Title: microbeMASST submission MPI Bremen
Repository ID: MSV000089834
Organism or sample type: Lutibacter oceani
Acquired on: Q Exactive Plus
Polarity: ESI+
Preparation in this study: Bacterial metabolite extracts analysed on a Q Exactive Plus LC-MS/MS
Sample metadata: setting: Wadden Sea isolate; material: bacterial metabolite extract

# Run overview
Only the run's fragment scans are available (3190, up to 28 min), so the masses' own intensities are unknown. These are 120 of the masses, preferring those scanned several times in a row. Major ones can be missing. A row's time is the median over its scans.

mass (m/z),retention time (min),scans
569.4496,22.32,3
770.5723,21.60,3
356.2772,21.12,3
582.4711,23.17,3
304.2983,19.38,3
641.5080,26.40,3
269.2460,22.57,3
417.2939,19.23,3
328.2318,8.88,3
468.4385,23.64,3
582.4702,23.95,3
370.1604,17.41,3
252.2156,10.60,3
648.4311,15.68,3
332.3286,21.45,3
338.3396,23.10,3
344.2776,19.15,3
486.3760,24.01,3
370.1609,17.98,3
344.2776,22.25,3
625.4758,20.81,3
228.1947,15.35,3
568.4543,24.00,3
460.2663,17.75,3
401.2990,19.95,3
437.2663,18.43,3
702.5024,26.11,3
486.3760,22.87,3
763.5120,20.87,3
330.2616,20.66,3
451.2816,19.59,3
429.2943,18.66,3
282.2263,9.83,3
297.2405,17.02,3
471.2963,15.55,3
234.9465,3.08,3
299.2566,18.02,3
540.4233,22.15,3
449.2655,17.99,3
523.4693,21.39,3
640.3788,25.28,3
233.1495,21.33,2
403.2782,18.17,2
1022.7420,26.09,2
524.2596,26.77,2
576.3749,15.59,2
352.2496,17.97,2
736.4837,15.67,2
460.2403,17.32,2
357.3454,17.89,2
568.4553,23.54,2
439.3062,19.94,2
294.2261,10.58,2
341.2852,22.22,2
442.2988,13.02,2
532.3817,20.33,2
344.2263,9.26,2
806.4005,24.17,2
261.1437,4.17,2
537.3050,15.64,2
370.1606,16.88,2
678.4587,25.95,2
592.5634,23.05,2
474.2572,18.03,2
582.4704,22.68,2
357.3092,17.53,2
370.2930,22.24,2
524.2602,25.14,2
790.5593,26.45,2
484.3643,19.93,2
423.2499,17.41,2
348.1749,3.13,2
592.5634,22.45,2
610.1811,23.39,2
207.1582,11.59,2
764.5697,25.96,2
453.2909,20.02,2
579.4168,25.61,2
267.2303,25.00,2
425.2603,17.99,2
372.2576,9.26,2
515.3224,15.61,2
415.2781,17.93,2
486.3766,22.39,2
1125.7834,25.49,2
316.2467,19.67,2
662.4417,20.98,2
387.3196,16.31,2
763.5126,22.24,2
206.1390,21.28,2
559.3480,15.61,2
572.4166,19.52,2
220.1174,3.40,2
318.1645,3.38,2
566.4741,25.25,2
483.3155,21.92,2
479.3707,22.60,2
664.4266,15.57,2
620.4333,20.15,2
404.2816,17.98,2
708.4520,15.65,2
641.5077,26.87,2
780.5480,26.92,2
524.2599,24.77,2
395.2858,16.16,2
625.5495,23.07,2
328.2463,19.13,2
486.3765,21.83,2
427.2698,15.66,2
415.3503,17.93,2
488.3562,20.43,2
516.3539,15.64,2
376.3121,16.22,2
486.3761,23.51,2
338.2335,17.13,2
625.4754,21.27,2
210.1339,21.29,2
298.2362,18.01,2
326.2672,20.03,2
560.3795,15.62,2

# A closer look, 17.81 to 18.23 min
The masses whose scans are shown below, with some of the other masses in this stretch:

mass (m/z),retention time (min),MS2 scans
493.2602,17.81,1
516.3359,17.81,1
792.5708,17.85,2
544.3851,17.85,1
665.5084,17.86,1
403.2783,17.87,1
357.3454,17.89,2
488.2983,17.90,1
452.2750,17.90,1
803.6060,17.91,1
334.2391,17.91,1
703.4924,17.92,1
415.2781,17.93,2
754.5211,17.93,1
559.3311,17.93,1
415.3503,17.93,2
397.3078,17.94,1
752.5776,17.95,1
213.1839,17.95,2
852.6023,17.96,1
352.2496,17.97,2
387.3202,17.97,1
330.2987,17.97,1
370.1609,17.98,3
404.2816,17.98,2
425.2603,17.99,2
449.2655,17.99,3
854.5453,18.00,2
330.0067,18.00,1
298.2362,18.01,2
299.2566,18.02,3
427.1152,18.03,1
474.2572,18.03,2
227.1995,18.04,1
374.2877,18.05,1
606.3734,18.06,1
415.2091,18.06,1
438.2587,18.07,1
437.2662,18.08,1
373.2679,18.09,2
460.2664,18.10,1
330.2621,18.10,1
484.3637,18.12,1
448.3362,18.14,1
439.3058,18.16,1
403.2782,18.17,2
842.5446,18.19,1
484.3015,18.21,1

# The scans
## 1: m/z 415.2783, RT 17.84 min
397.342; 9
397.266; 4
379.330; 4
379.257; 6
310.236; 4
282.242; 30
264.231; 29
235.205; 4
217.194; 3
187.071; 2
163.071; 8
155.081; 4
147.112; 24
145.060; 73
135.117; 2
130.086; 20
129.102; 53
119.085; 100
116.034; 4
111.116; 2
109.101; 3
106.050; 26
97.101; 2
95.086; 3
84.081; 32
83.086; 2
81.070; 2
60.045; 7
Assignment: Likely formula C21H38N2O6 ([M+H]+, ion C21H39N2O6+).
Peaks: 379.257 C21H35N2O4+ (2 H2O lost); 282.242 C17H32NO2+; 264.231 C17H30NO+; 163.071 C5H11N2O4+; 147.112 C6H15N2O2+; 145.060 C5H9N2O3+; 130.086 C6H12NO2+; 129.102 C6H13N2O+; 119.085 C9H11+; 116.034 C4H6NO3+; 106.050 C3H8NO3+; 84.081 C5H10N+; 60.045 C2H6NO+
Structure candidates for C21H38N2O6 [M+H]+, most likely first: CCCCCCC=CCCCCCC(O)CC(=O)NCC(=O)NC(CO)C(=O)O (in silico) 12%; not listed 88%

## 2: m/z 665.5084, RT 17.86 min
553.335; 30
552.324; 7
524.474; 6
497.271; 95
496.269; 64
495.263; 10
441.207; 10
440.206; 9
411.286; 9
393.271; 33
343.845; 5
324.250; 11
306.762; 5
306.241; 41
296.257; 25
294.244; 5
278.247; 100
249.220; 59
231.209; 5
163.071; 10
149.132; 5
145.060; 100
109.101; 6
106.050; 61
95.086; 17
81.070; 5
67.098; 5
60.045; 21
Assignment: Likely formula C38H68N2O7 ([M+H]+, ion C38H69N2O7+). Class: Carboxylic acids and derivatives.
Peaks: 411.286 C22H39N2O5+; 296.257 C18H34NO2+; 278.247 C18H32NO+; 249.220 C17H29O+; 163.071 C5H11N2O4+; 149.132 C11H17+; 145.060 C5H9N2O3+; 109.101 C8H13+; 106.050 C3H8NO3+; 95.086 C7H11+; 81.070 C6H9+; 60.045 C2H6NO+
Structure candidates for C38H68N2O7 [M+H]+, most likely first: CCCCCCC=CCCCCCCCC(=O)OC(C=CCCCCCCC)CCCCCCC(=O)NCC(=O)NC(CO)C(=O)O 43%; not listed 57%

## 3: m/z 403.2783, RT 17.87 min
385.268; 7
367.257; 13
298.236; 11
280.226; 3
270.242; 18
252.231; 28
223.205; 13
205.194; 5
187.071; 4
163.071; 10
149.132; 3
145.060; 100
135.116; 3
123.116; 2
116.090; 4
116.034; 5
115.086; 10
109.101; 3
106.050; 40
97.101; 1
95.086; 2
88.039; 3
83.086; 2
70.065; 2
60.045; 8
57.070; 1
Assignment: Likely formula C20H38N2O6 ([M+H]+, ion C20H39N2O6+).
Peaks: 385.268 C20H37N2O5+ (H2O lost); 367.257 C20H35N2O4+ (2 H2O lost); 298.236 C17H32NO3+; 270.242 C16H32NO2+; 252.231 C16H30NO+; 223.205 C15H27O+; 205.194 C15H25+; 163.071 C5H11N2O4+; 145.060 C5H9N2O3+; 116.034 C4H6NO3+; 115.086 C5H11N2O+; 106.050 C3H8NO3+; 60.045 C2H6NO+
Structure candidates for C20H38N2O6 [M+H]+, most likely first: CC(C)CCCCCCCCCC(O)CC(=O)NCC(=O)NC(CO)C(=O)O (in silico) 12%; CCCCCCCCCCCCC(O)CC(=O)NCC(=O)NC(CO)C(=O)O (in silico) 6%; not listed 82%

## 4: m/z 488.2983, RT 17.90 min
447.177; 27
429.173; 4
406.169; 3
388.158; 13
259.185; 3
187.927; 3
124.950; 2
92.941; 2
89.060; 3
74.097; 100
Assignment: Formula candidates: C28H42NO6+ 0.15. Fragments with one fitting formula: 74.097 C4H12N+.

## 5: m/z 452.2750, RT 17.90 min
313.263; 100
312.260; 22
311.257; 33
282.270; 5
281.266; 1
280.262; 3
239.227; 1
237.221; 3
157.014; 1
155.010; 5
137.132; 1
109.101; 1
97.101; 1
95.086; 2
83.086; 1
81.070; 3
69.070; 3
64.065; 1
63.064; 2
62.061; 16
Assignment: Level 3: LPE 16:1 | C21H42NO7P | [M+H]+.
Peaks: 311.257 C19H35O3+; 155.010 C3H8O5P+; 62.061 C2H8NO+

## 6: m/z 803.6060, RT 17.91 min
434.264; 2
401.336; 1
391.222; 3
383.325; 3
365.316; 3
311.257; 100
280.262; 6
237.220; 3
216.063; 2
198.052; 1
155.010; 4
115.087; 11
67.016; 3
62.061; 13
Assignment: Fragments with one fitting formula: 115.087 C5H11N2O+, 62.061 C2H8NO+.

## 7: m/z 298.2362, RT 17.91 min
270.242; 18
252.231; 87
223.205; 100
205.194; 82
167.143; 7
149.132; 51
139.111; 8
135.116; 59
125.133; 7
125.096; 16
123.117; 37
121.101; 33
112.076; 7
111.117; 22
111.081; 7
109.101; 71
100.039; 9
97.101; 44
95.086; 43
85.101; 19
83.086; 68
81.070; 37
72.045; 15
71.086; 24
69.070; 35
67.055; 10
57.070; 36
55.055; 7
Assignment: Ion formula C17H32NO3+; adduct and structure open. Class: Carboxylic acids and derivatives.
Peaks: 270.242 C16H32NO2+ (CO lost); 252.231 C16H30NO+ (CH2O2 lost); 223.205 C15H27O+ (C2H5NO2 lost); 205.194 C15H25+ (C2H7NO3 lost); 167.143 C11H19O+; 149.132 C11H17+; 139.111 C9H15O+; 135.116 C10H15+; 125.133 C9H17+; 125.096 C8H13O+; 123.117 C9H15+; 121.101 C9H13+; 112.076 C6H10NO+; 111.117 C8H15+; 111.081 C7H11O+; 109.101 C8H13+; 100.039 C4H6NO2+; 97.101 C7H13+; 95.086 C7H11+; 85.101 C6H13+; 83.086 C6H11+; 81.070 C6H9+; 72.045 C3H6NO+; 71.086 C5H11+; 69.070 C5H9+; 67.055 C5H7+; 57.070 C4H9+; 55.055 C4H7+

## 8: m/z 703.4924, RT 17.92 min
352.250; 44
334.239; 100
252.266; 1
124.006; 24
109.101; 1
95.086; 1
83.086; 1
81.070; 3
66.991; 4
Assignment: Ion formula C34H75N2O8S2+; adduct and structure open. This ion alone may not settle the call.
Peaks: 352.250 C17H38NO4S+; 334.239 C17H36NO3S+; 124.006 C2H6NO3S+

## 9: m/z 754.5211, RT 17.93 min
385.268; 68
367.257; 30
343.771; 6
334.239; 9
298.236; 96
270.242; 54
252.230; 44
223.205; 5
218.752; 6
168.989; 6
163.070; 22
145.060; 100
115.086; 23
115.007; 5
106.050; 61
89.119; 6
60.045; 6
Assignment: Fragments with one fitting formula: 145.060 C5H9N2O3+, 115.086 C5H11N2O+, 106.050 C3H8NO3+, 60.045 C2H6NO+.

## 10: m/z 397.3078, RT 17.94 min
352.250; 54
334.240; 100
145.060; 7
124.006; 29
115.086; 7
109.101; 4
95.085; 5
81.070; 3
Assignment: Fragments with one fitting formula: 145.060 C5H9N2O3+, 115.086 C5H11N2O+, 95.085 C7H11+.

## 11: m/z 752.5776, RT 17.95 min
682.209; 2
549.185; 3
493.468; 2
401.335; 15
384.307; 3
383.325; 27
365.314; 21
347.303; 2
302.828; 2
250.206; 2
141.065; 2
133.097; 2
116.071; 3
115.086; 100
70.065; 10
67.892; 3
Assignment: Fragments with one fitting formula: 115.086 C5H11N2O+, 70.065 C4H8N+.

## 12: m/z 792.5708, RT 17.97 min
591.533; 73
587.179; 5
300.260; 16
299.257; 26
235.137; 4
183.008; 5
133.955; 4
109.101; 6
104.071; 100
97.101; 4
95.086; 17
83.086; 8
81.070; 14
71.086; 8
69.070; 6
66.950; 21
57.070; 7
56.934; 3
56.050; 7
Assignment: Best ion formula, uncertain: C42H83NO10P+.
Peaks: 591.533 C38H71O4+; 299.257 C18H35O3+; 109.101 C8H13+; 104.071 C4H10NO2+; 95.086 C7H11+; 83.086 C6H11+; 81.070 C6H9+; 71.086 C5H11+; 69.070 C5H9+; 57.070 C4H9+; 56.050 C3H6N+

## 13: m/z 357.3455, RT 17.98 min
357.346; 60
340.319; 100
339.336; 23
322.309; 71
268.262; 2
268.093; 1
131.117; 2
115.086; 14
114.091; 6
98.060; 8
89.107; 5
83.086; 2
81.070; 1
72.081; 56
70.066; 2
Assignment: Likely formula C21H44N2O2 ([M+H]+, ion C21H45N2O2+).
Peaks: 357.346 C21H45N2O2+ (precursor); 340.319 C21H42NO2+ (NH3 lost); 339.336 C21H43N2O+ (H2O lost); 322.309 C21H40NO+ (H2O + NH3 lost); 115.086 C5H11N2O+; 114.091 C6H12NO+; 98.060 C5H8NO+; 89.107 C4H13N2+; 72.081 C4H10N+
Structure candidates for C21H44N2O2 [M+H]+, most likely first: CCCCCCCCCCCCCCC(O)CC(=O)NCCCCN (in silico) 16%; not listed 84%

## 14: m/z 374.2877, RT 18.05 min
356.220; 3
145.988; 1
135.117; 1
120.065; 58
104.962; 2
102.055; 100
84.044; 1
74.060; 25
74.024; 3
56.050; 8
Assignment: Likely formula C20H39NO5 ([M+H]+, ion C20H40NO5+). Class: Carboxylic acids and derivatives.
Peaks: 120.065 C4H10NO3+; 102.055 C4H8NO2+; 74.060 C3H8NO+; 56.050 C3H6N+
Structure candidates for C20H39NO5 [M+H]+, most likely first: CC(O)C(NC(=O)CCCCCCCCCCCCCCCO)C(=O)O (in silico) 5%; CCCCCCC(O)CCCCCCCCC(=O)NC(C(=O)O)C(C)O (in silico) 5%; CCCCCCCCCCCCCCC(O)C(=O)NC(C(=O)O)C(C)O (in silico) 3%; not listed 87%

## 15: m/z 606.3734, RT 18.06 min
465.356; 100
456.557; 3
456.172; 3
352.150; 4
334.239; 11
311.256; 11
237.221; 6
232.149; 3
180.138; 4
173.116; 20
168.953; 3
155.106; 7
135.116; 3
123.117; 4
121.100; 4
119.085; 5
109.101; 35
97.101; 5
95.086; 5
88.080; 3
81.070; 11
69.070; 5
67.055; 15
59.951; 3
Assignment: Best ion formula, uncertain: C30H57NO9P+.
Peaks: 465.356 C28H49O5+; 334.239 C20H32NO3+; 237.221 C16H29O+; 180.138 C11H18NO+; 173.116 C9H17O3+; 155.106 C9H15O2+; 123.117 C9H15+; 121.100 C9H13+; 119.085 C9H11+; 109.101 C8H13+; 97.101 C7H13+; 95.086 C7H11+; 81.070 C6H9+; 69.070 C5H9+; 67.055 C5H7+

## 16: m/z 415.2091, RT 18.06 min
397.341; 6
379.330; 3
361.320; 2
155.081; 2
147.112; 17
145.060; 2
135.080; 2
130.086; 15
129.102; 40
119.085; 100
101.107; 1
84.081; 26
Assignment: Fragments with one fitting formula: 147.112 C6H15N2O2+, 130.086 C6H12NO2+, 129.102 C6H13N2O+, 119.085 C9H11+, 84.081 C5H10N+.

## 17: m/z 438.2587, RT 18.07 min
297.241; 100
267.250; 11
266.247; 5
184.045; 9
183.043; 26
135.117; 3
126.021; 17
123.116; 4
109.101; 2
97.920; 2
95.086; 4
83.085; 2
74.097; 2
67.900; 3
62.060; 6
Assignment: Lipid: LPE 15:1 (C20H40NO7P, [M+H]+).
Peaks: 297.241 C18H33O3+; 266.247 C17H32NO+; 183.043 C12H7O2+; 62.060 C2H8NO+

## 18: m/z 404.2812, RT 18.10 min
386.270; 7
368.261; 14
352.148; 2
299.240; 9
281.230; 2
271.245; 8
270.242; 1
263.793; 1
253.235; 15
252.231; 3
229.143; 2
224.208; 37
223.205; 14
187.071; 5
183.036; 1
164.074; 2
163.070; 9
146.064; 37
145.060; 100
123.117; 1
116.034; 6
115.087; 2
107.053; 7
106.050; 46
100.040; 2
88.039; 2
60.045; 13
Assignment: Likely formula C20H38N2O6 ([M+H]+, ion C20H39N2O6+). What was isolated is the M+1 isotope of that ion.

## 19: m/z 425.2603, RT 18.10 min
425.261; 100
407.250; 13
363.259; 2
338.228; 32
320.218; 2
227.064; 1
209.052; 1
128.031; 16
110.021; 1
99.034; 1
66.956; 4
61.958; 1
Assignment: Likely formula C20H38N2O6 ([M+Na]+, ion C20H38N2NaO6+).
Peaks: 425.261 C20H38N2NaO6+ (precursor); 407.250 C20H36N2NaO5+ (H2O lost); 338.228 C17H33NNaO4+ (C3H5NO2 lost); 320.218 C17H31NNaO3+; 128.031 C3H7NNaO3+; 110.021 C3H5NNaO2+

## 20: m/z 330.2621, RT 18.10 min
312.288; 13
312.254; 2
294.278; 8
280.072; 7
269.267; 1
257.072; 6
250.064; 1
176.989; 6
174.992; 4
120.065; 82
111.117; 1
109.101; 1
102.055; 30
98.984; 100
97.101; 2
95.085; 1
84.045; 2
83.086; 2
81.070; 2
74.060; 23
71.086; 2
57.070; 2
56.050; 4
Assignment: Best ion formula, uncertain: C18H36NO4+. The call may need more than this one scan.

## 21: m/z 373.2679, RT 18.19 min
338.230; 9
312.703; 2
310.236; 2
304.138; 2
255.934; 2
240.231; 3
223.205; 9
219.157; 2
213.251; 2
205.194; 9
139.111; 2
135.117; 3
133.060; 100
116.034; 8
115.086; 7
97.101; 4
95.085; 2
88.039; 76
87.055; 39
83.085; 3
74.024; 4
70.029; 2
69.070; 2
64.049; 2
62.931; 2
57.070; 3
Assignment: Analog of 3-hydroxyhexadecanoyl asparagine (CCCCCCCCCCCCCC(O)CC(=O)NC(CC(N)=O)C(=O)O); mass difference -14.0157, -CH2. That gives C19H36N2O5 ([M+H]+). Suggests one CH2 fewer (demethylated form or lower homolog). The link is tentative.
Peaks: 310.236 C18H32NO3+ (CH5NO2 lost); 223.205 C15H27O+; 205.194 C15H25+; 139.111 C9H15O+; 135.117 C10H15+; 133.060 C4H9N2O3+; 116.034 C4H6NO3+; 97.101 C7H13+; 95.085 C7H11+; 88.039 C3H6NO2+; 87.055 C3H7N2O+; 83.085 C6H11+; 74.024 C2H4NO2+; 70.029 C3H4NO+; 69.070 C5H9+; 57.070 C4H9+

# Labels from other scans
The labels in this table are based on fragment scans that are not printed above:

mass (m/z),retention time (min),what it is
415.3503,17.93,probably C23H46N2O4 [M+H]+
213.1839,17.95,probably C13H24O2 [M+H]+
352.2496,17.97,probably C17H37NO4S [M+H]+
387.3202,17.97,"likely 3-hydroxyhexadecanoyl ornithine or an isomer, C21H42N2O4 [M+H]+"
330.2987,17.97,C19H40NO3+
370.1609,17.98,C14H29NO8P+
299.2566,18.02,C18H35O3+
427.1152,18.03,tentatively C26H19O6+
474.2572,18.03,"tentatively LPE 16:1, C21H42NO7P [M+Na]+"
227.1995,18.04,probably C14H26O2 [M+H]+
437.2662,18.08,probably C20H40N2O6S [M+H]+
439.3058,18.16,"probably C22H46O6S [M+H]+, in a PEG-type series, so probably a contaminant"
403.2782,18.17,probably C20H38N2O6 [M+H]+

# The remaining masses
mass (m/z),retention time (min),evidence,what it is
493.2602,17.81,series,"likely an ethoxylated polymer, one of a series with steps of C2H4O"
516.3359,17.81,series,"likely an ethoxylated polymer, one of a series with steps of C2H4O"
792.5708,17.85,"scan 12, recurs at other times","tentatively C42H83NO10P+ (perhaps background, or a peak's tail)"
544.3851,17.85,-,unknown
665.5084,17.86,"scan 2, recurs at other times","probably C38H68N2O7 [M+H]+ (perhaps background, or a peak's tail)"
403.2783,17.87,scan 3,probably C20H38N2O6 [M+H]+
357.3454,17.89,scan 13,probably C21H44N2O2 [M+H]+
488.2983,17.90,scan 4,unknown
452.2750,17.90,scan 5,"LPE 16:1, C21H42NO7P [M+H]+"
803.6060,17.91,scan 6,unknown
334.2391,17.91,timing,probably [M+H-H2O]+ of the molecule that gives 352.2496 (C17H37NO4S)
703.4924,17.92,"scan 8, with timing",probably [2M+H]+ of the molecule that gives 352.2496 (C17H37NO4S)
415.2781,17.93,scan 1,probably C21H38N2O6 [M+H]+
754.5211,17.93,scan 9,unknown
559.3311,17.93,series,"likely an ethoxylated polymer, one of a series with steps of C2H4O"
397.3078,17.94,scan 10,unknown
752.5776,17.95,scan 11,unknown
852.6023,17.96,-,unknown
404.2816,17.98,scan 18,perhaps an isotope peak of C20H39N2O6+
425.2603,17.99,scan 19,probably C20H38N2O6 [M+Na]+
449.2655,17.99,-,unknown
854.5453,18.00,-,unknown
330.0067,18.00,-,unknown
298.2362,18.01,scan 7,C17H32NO3+
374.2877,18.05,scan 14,probably C20H39NO5 [M+H]+
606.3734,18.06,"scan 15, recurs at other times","tentatively C30H57NO9P+ (perhaps background, or a peak's tail)"
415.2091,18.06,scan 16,unknown
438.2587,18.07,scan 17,"LPE 15:1, C20H40NO7P [M+H]+"
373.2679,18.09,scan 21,probably C19H36N2O5 [M+H]+
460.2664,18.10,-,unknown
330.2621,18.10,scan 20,tentatively C18H36NO4+
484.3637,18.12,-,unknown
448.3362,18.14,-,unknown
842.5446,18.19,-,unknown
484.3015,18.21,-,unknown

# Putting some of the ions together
- At 17.97 min, 3 masses probably come from one molecule, C17H37NO4S: 352.2496 [M+H]+, 334.2391 [M+H-H2O]+ and 703.4924 [2M+H]+.